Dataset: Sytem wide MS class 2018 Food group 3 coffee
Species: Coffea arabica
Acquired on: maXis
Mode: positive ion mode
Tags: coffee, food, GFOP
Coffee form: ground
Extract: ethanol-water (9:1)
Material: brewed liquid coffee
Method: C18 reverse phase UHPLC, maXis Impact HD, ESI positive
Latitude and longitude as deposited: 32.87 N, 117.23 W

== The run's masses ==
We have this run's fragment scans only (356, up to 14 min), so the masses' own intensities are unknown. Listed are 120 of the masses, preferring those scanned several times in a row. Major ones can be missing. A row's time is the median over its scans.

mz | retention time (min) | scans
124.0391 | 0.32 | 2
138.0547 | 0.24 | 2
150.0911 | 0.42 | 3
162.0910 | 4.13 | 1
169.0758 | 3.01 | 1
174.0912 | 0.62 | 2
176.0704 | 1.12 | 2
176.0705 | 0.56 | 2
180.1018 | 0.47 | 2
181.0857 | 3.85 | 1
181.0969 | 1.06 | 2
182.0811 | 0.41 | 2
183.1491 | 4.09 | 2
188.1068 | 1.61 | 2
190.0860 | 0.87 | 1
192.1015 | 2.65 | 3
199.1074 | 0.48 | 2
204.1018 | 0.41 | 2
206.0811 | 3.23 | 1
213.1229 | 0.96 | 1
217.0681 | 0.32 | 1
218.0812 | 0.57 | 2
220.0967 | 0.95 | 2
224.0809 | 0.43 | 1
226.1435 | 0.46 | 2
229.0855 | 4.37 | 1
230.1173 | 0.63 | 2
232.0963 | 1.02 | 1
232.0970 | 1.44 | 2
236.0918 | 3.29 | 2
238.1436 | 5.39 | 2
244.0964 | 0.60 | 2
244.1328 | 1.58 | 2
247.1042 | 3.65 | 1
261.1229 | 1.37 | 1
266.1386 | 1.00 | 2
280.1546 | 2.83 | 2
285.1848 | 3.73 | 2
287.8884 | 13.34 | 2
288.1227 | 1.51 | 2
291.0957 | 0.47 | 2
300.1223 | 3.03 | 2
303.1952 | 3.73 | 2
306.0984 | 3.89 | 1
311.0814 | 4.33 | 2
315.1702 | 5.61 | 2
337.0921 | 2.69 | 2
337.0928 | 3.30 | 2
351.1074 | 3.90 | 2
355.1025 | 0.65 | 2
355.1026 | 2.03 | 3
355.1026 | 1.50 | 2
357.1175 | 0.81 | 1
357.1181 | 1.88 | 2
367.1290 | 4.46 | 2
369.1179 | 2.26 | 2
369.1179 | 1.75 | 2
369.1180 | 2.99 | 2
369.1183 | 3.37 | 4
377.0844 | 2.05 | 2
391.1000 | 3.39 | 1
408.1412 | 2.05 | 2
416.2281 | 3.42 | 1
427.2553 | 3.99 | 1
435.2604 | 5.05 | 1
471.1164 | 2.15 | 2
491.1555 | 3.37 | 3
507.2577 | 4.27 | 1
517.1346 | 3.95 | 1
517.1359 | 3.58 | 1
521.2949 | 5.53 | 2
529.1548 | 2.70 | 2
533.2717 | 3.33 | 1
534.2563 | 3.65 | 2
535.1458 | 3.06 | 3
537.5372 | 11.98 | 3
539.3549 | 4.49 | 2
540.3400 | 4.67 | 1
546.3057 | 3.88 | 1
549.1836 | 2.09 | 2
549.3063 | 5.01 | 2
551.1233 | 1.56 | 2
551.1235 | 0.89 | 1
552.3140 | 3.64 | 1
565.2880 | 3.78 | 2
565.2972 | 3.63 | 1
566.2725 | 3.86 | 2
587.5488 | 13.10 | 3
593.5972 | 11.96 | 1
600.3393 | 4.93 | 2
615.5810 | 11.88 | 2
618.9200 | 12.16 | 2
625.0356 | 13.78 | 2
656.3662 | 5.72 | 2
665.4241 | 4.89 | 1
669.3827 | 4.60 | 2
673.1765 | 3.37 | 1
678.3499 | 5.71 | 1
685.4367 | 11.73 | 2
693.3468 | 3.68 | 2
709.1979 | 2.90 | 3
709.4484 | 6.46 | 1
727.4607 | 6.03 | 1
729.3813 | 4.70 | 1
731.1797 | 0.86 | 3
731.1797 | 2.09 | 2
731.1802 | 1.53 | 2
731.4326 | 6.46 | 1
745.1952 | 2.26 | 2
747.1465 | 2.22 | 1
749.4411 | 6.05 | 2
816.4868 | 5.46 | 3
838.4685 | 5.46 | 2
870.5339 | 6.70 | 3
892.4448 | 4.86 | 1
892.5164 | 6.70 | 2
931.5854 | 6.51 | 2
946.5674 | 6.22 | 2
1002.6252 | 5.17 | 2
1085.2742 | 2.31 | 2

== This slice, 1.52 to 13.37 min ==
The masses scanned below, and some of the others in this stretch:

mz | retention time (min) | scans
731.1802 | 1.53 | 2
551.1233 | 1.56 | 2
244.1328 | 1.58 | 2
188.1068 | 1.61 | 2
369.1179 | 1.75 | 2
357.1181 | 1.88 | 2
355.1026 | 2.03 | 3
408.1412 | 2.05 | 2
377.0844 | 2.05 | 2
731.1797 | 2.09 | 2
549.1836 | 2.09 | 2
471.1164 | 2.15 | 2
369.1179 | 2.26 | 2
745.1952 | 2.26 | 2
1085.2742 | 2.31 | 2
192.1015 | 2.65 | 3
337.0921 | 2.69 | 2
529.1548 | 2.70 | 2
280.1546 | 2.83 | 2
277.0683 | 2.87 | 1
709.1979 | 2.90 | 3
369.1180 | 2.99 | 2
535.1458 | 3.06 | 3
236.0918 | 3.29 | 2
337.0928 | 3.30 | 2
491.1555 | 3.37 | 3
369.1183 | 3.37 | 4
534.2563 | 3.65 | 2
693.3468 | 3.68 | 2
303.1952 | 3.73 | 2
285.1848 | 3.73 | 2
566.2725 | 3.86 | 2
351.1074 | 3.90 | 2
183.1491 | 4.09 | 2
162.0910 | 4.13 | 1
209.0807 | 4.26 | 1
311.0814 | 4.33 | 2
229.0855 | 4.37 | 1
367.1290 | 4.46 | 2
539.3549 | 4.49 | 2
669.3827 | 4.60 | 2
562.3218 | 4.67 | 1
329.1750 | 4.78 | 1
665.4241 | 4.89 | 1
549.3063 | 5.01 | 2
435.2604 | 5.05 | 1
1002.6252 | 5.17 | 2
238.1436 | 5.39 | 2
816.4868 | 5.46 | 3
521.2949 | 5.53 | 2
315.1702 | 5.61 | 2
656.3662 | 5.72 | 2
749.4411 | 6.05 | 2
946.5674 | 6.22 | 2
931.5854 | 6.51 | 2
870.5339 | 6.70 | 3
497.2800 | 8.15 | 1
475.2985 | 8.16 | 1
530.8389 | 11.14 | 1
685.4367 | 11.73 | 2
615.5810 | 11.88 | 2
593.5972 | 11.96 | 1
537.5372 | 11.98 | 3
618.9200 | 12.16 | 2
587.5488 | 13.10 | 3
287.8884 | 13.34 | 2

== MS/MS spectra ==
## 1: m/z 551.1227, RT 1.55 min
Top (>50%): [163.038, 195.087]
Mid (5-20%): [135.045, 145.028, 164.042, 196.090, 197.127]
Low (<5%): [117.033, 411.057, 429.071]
Unassigned.

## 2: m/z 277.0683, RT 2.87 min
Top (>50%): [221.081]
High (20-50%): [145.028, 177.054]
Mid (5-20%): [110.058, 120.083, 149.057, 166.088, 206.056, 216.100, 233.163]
Tentative formulas, best first: C12H14NaO6+, score 0.45.

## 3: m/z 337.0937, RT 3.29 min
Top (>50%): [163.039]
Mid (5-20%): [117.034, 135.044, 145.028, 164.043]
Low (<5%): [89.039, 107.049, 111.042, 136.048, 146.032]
C16H17O8+; most likely C16H16O8 as [M+H]+. No structure assigned. (p = 0.81).
Peak formulas, by exact mass: 163.039: C9H7O3+ | 145.028: C9H5O2+ | 135.044: C8H7O2+
Chance of each structure for C16H16O8 [M+H]+: Dactylifric acid, O=C(C=Cc1ccc(O)c(O)c1)OC1C=C(C(=O)O)CC(O)C1O: 14% | 3-Caffeoylquinic acid lactone, O=C(C=Cc1ccc(O)c(O)c1)OC1CC2(O)CC(OC2=O)C1O: 9% | 4-o-caffeoylshikimic acid, O=C(C=Cc1ccc(O)c(O)c1)OC1C(O)C=C(C(=O)O)CC1O: 7% | O=C(C=Cc1ccc(O)c(O)c1)OC12CC(O)C(O)C(C1)OC2=O: 5% | something else: 65%

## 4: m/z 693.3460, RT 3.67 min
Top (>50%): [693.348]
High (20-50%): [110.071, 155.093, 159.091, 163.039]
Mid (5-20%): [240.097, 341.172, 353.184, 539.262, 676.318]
C33H45N10O7+; most likely C33H44N10O7 as [M+H]+. No structure assigned. (p = 0.94).
Peak formulas, by exact mass: 693.348: precursor | 676.318: C33H42N9O7+ | 539.262: C27H35N6O6+ | 341.172: C17H21N6O2+ | 163.039: C9H7O3+ | 159.091: C10H11N2+ | 155.093: C6H11N4O+ | 110.071: C5H8N3+

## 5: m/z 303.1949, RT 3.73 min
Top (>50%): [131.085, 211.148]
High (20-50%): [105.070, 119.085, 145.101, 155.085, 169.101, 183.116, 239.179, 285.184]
The ion is C19H27O3+. (p = 0.95).
Peak formulas, by exact mass: 285.184: C19H25O2+ | 239.179: C18H23+ | 211.148: C16H19+ | 183.116: C14H15+ | 169.101: C13H13+ | 155.085: C12H11+ | 145.101: C11H13+ | 131.085: C10H11+ | 119.085: C9H11+ | 105.070: C8H9+

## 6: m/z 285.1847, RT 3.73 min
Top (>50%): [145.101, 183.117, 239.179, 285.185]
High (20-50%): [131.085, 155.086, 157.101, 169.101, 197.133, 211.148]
The ion is C19H25O2+. (p = 0.99).
Peak formulas, by exact mass: 285.185: precursor | 239.179: C18H23+ | 211.148: C16H19+ | 197.133: C15H17+ | 183.117: C14H15+ | 169.101: C13H13+ | 157.101: C12H13+ | 155.086: C12H11+ | 145.101: C11H13+ | 131.085: C10H11+

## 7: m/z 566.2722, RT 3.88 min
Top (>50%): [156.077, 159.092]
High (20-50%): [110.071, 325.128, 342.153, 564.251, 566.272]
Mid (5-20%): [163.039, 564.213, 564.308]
C28H36N7O6+; most likely C28H35N7O6 as [M+H]+. No structure assigned. (p = 0.95).
Peak formulas, by exact mass: 566.272: precursor | 163.039: C9H7O3+ | 159.092: C10H11N2+ | 156.077: C6H10N3O2+ | 110.071: C5H8N3+
Chance of each structure for C28H35N7O6 [M+H]+: CCC(C)C(NC(=O)C1CCC(=O)N1)C(=O)NC(Cc1c[nH]c2ccccc12)C(=O)NC(Cc1cnc[nH]1)C(=O)O (in silico): 16% | CC(C)CC(NC(=O)C1CCC(=O)N1)C(=O)NC(Cc1c[nH]c2ccccc12)C(=O)NC(Cc1cnc[nH]1)C(=O)O (in silico): 6% | something else: 78%

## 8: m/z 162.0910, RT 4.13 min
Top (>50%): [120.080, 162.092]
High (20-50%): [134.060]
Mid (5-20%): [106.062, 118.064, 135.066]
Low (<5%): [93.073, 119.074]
Tentative formulas, best first: C10H12NO+, score 0.76. If right, neutral C10H11NO, [M+H]+. Assuming C10H12NO+: peaks explained: 134.060 C8H8NO+, 120.080 C8H10N+. Neutral losses: C2H4 to 134.060, C2H2O to 120.080.

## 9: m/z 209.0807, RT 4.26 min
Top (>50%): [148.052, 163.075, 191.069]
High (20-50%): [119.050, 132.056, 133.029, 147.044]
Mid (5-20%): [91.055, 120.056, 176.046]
C11H12O4, seen as [M+H]+. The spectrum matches 3,4-Dimethoxycinnamic acid, OC(=O)C=Cc1ccc(OC)c(OC)c1 (MSI level 2).
Peak formulas, by exact mass: 191.069: C11H11O3+ | 176.046: C10H8O3+• | 163.075: C10H11O2+ | 148.052: C9H8O2+• | 147.044: C9H7O2+ coumaroyl acylium | 133.029: C8H5O2+ | 132.056: C9H8O+• | 119.050: C8H7O+ | 91.055: C7H7+ benzyl/tropylium

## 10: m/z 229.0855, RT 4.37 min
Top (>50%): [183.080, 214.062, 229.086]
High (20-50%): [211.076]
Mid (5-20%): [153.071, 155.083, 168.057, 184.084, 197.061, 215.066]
Tentative formulas, best first: C14H13O3+, score 0.98. If right, neutral C14H12O3, [M+H]+. Assuming C14H13O3+: assigned product ions: 211.076 C14H11O2+, 183.080 C13H11O+. Neutral losses: H2O to 211.076, CH2O2 to 183.080.

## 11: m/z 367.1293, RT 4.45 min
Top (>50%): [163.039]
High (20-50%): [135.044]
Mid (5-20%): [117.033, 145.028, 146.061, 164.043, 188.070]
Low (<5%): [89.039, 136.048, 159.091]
C20H18N2O5, seen as [M+H]+. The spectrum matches N-Caffeoyltryptophan, O=C(C=Cc1ccc(O)c(O)c1)NC(Cc1c[nH]c2ccccc12)C(=O)O (MSI level 2).
Peak formulas, by exact mass: 188.070: C11H10NO2+ from *C(Cc1c[nH]c2ccccc12)C(=O)O | 163.039: C9H7O3+ caffeoyl acylium | 159.091: C10H11N2+ tryptophan immonium | 145.028: C9H5O2+ | 135.044: C8H7O2+ from *C=Cc1ccc(O)c(O)c1 | 117.033: C8H5O+ | 89.039: C7H5+

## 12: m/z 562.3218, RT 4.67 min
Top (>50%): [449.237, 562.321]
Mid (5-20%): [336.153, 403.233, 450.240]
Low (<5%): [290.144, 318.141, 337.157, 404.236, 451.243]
C26H45N5NaO7+; most likely C26H45N5O7 as [M+Na]+. No structure assigned. (p = 0.93).
Peak formulas, by exact mass: 562.321: precursor | 403.233: C21H31N4O4+ | 336.153: C14H23N3NaO5+ | 290.144: C8H21N5NaO5+

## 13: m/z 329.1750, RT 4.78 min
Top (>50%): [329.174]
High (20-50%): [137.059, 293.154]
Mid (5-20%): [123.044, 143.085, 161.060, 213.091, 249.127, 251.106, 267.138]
The ion is C20H25O4+. (p = 0.99).
Peak formulas, by exact mass: 329.174: precursor | 293.154: C20H21O2+ | 267.138: C18H19O2+ | 251.106: C17H15O2+ | 249.127: C18H17O+ | 213.091: C14H13O2+ | 161.060: C10H9O2+ | 143.085: C11H11+ | 137.059: C8H9O2+ | 123.044: C7H7O2+

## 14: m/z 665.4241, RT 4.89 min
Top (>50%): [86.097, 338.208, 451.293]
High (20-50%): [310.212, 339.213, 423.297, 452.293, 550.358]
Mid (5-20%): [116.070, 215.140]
C33H57N6O8+; most likely C33H56N6O8 as [M+H]+. No structure assigned. (p = 0.97).
Peak formulas, by exact mass: 550.358: C28H48N5O6+ | 451.293: C25H41NO6+• | 423.297: C22H39N4O4+ | 310.212: C16H28N3O3+ | 215.140: C10H19N2O3+ | 116.070: C5H10NO2+ | 86.097: C5H12N+

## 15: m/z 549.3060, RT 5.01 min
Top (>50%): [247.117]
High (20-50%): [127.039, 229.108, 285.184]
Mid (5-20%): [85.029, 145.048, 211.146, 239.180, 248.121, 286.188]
The ion is C30H45O9+. (p = 0.98).
Peak formulas, by exact mass: 285.184: C19H25O2+ | 247.117: C11H19O6+ | 239.180: C18H23+ | 145.048: C6H9O4+ | 127.039: C6H7O3+ | 85.029: C4H5O2+
Chance of each structure for C30H46O10 [M+H-H2O]+: C=C1C2CCC3C4(C)CC(OC5OC(CO)C(O)C(O)C5OC(=O)CC(C)C)CC(C(=O)O)C4CCC3(C2)C1O: 8% | C=C1C2CCC3C4(C)CC(OC5OC(COC(=O)CC(C)C)C(O)C(O)C5O)CC(C(=O)O)C4CCC3(C2)C1O: 6% | something else: 86%

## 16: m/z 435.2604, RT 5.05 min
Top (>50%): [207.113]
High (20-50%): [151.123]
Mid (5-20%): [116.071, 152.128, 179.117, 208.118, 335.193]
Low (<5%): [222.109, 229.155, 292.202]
Tentative formulas, best first: C22H35N4O5+, score 0.20. By mass alone: 151.123 C9H15N2+, 116.071 C5H10NO2+.

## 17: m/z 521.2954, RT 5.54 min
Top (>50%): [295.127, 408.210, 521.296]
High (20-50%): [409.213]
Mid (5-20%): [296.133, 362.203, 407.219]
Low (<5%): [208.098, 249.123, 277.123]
C24H42N4NaO7+; most likely C24H42N4O7 as [M+Na]+. No structure assigned. (p = 0.94).
Peak formulas, by exact mass: 521.296: precursor | 408.210: C18H31N3NaO6+ | 362.203: C17H29N3NaO4+ | 295.127: C12H20N2NaO5+

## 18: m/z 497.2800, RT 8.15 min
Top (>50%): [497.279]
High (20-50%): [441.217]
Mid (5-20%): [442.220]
C28H43NaO4P+; most likely C28H43O4P as [M+Na]+. No structure assigned. (p = 0.84). Likely class: Organic phosphoric acids and derivatives. This ion alone may not settle the call.
Peak formulas, by exact mass: 497.279: precursor | 441.217: C24H35NaO4P+

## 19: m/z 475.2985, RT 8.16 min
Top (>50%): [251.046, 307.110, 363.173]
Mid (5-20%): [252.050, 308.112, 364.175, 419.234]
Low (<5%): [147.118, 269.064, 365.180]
Appears at about the same time as scan 18, and the two masses fit one molecule, C28H43O4P, as [M+Na]+ there and [M+H]+ here. The ion is then C28H44O4P+.
Peak formulas, by exact mass: 419.234: C24H36O4P+ | 363.173: C20H28O4P+ | 307.110: C16H20O4P+ | 251.046: C12H12O4P+

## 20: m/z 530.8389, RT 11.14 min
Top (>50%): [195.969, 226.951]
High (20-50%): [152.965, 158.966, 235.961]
Likely inorganic or metal-containing ion. (p = 0.65)

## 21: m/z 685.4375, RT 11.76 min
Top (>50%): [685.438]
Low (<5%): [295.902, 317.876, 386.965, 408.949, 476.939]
Tentative composition C42H63NaO4P+. This ion alone may not settle the call.

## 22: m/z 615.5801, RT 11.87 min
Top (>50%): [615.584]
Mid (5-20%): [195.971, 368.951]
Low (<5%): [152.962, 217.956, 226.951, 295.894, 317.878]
Likely inorganic or metal-containing ion. (p = 0.80)

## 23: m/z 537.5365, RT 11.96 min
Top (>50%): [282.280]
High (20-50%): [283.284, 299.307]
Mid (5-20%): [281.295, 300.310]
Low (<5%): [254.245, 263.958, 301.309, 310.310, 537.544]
[M+H]+ of C34H68N2O2; a weak lead is N-[2-(hexadecanoylamino)ethyl]hexadecanamide, CCCCCCCCCCCCCCCC(=O)NCCNC(=O)CCCCCCCCCCCCCCC or something close to it. (p = 0.68).
Peak formulas, by exact mass: 282.280: C18H36NO+ | 281.295: C18H37N2+

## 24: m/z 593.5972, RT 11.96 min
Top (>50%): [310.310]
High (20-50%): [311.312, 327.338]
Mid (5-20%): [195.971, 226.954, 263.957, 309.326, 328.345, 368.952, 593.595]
[M+H]+ of C38H76N2O2; probably CCCCCCCCCCCCCCCCCC(=O)NCCNC(=O)CCCCCCCCCCCCCCCCC or a near isomer. (p = 0.74).
Peak formulas, by exact mass: 593.595: precursor | 310.310: C20H40NO+ | 309.326: C20H41N2+

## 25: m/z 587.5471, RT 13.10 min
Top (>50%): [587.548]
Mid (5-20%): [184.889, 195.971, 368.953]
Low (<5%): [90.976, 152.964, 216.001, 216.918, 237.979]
Likely inorganic or metal-containing ion. A better scan would help confirm this. (p = 0.78)

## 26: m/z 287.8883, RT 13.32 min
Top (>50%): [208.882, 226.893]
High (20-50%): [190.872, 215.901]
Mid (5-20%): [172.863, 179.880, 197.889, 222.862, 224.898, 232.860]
Likely inorganic or metal-containing ion. (p = 0.80)

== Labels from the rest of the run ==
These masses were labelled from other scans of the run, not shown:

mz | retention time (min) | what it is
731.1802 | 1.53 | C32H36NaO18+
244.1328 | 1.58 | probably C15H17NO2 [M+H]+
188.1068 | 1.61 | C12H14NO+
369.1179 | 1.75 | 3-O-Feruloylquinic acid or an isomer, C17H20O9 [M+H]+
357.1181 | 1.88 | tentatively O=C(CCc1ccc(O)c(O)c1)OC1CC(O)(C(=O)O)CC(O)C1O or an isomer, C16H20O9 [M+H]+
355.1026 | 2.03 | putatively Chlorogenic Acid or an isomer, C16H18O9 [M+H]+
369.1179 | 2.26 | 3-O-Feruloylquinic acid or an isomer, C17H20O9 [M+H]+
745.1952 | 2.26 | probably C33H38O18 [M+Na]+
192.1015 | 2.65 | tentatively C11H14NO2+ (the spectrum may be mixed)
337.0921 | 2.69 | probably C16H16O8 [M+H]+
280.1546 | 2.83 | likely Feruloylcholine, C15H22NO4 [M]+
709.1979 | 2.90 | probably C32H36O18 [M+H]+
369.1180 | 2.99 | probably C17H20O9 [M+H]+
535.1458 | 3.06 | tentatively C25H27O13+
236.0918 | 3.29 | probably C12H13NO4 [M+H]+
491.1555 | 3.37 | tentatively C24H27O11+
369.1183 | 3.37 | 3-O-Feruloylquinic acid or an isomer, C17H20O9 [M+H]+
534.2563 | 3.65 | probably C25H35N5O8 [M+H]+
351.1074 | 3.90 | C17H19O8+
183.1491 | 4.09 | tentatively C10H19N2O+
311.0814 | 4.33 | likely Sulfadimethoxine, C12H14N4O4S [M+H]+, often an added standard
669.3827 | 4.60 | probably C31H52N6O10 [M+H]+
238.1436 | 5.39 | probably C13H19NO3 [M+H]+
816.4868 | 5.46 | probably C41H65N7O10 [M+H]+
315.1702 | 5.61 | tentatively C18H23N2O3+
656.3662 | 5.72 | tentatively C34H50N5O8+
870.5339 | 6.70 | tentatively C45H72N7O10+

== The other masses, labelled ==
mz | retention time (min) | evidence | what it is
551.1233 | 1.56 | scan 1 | unknown
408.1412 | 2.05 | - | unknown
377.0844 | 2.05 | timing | probably [M+Na]+ of the molecule that gives 355.1026 (putatively Chlorogenic Acid or an isomer)
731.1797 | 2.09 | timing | probably [2M+Na]+ of the molecule that gives 355.1026 (putatively Chlorogenic Acid or an isomer)
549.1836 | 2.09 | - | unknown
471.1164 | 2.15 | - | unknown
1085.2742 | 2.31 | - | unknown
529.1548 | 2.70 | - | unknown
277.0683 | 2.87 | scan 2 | unknown
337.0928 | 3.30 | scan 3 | probably C16H16O8 [M+H]+
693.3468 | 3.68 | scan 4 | probably C33H44N10O7 [M+H]+
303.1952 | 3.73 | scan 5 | C19H27O3+
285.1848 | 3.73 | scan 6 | C19H25O2+
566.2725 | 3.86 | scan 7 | probably C28H35N7O6 [M+H]+
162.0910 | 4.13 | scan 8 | unknown
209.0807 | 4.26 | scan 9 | putatively 3,4-Dimethoxycinnamic acid, C11H12O4 [M+H]+
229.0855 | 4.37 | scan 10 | unknown
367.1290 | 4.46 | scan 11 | putatively N-Caffeoyltryptophan, C20H18N2O5 [M+H]+
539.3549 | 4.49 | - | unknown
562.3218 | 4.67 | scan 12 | probably C26H45N5O7 [M+Na]+
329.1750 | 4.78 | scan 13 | C20H25O4+
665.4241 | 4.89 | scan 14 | probably C33H56N6O8 [M+H]+
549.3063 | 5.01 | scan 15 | C30H45O9+
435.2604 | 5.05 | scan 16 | unknown
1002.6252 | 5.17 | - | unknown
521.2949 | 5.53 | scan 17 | probably C24H42N4O7 [M+Na]+
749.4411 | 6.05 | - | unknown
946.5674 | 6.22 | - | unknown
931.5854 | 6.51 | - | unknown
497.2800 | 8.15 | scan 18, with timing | probably [M+Na]+ of the molecule that gives 475.2985 (C28H43O4P)
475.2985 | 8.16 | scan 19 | probably C28H43O4P [M+H]+
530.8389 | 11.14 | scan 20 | probably an inorganic or metal-containing ion
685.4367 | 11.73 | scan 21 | tentatively C42H63NaO4P+
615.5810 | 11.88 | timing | probably [M+Na]+ of the molecule that gives 593.5972 (C38H76N2O2), usually a lab contaminant
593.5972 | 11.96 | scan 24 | likely CCCCCCCCCCCCCCCCCC(=O)NCCNC(=O)CCCCCCCCCCCCCCCCC or an isomer, C38H76N2O2 [M+H]+, usually a lab contaminant
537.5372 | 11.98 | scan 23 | tentatively N-[2-(hexadecanoylamino)ethyl]hexadecanamide or an isomer, C34H68N2O2 [M+H]+, usually a lab contaminant
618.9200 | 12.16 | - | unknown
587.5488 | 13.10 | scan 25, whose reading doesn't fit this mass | unknown
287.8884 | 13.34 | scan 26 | probably an inorganic or metal-containing ion

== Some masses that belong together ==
- At 2.03 min, 3 masses probably come from one molecule, putatively Chlorogenic Acid or an isomer (C16H18O9): 355.1026 [M+H]+, 377.0844 [M+Na]+ and 731.1797 [2M+Na]+.
- At 8.16 min, 2 masses probably come from one molecule, C28H43O4P: 475.2985 [M+H]+ and 497.2800 [M+Na]+.
- At 11.96 min, 2 masses probably come from one molecule, likely CCCCCCCCCCCCCCCCCC(=O)NCCNC(=O)CCCCCCCCCCCCCCCCC or an isomer (C38H76N2O2), usually a lab contaminant: 593.5972 [M+H]+ and 615.5810 [M+Na]+.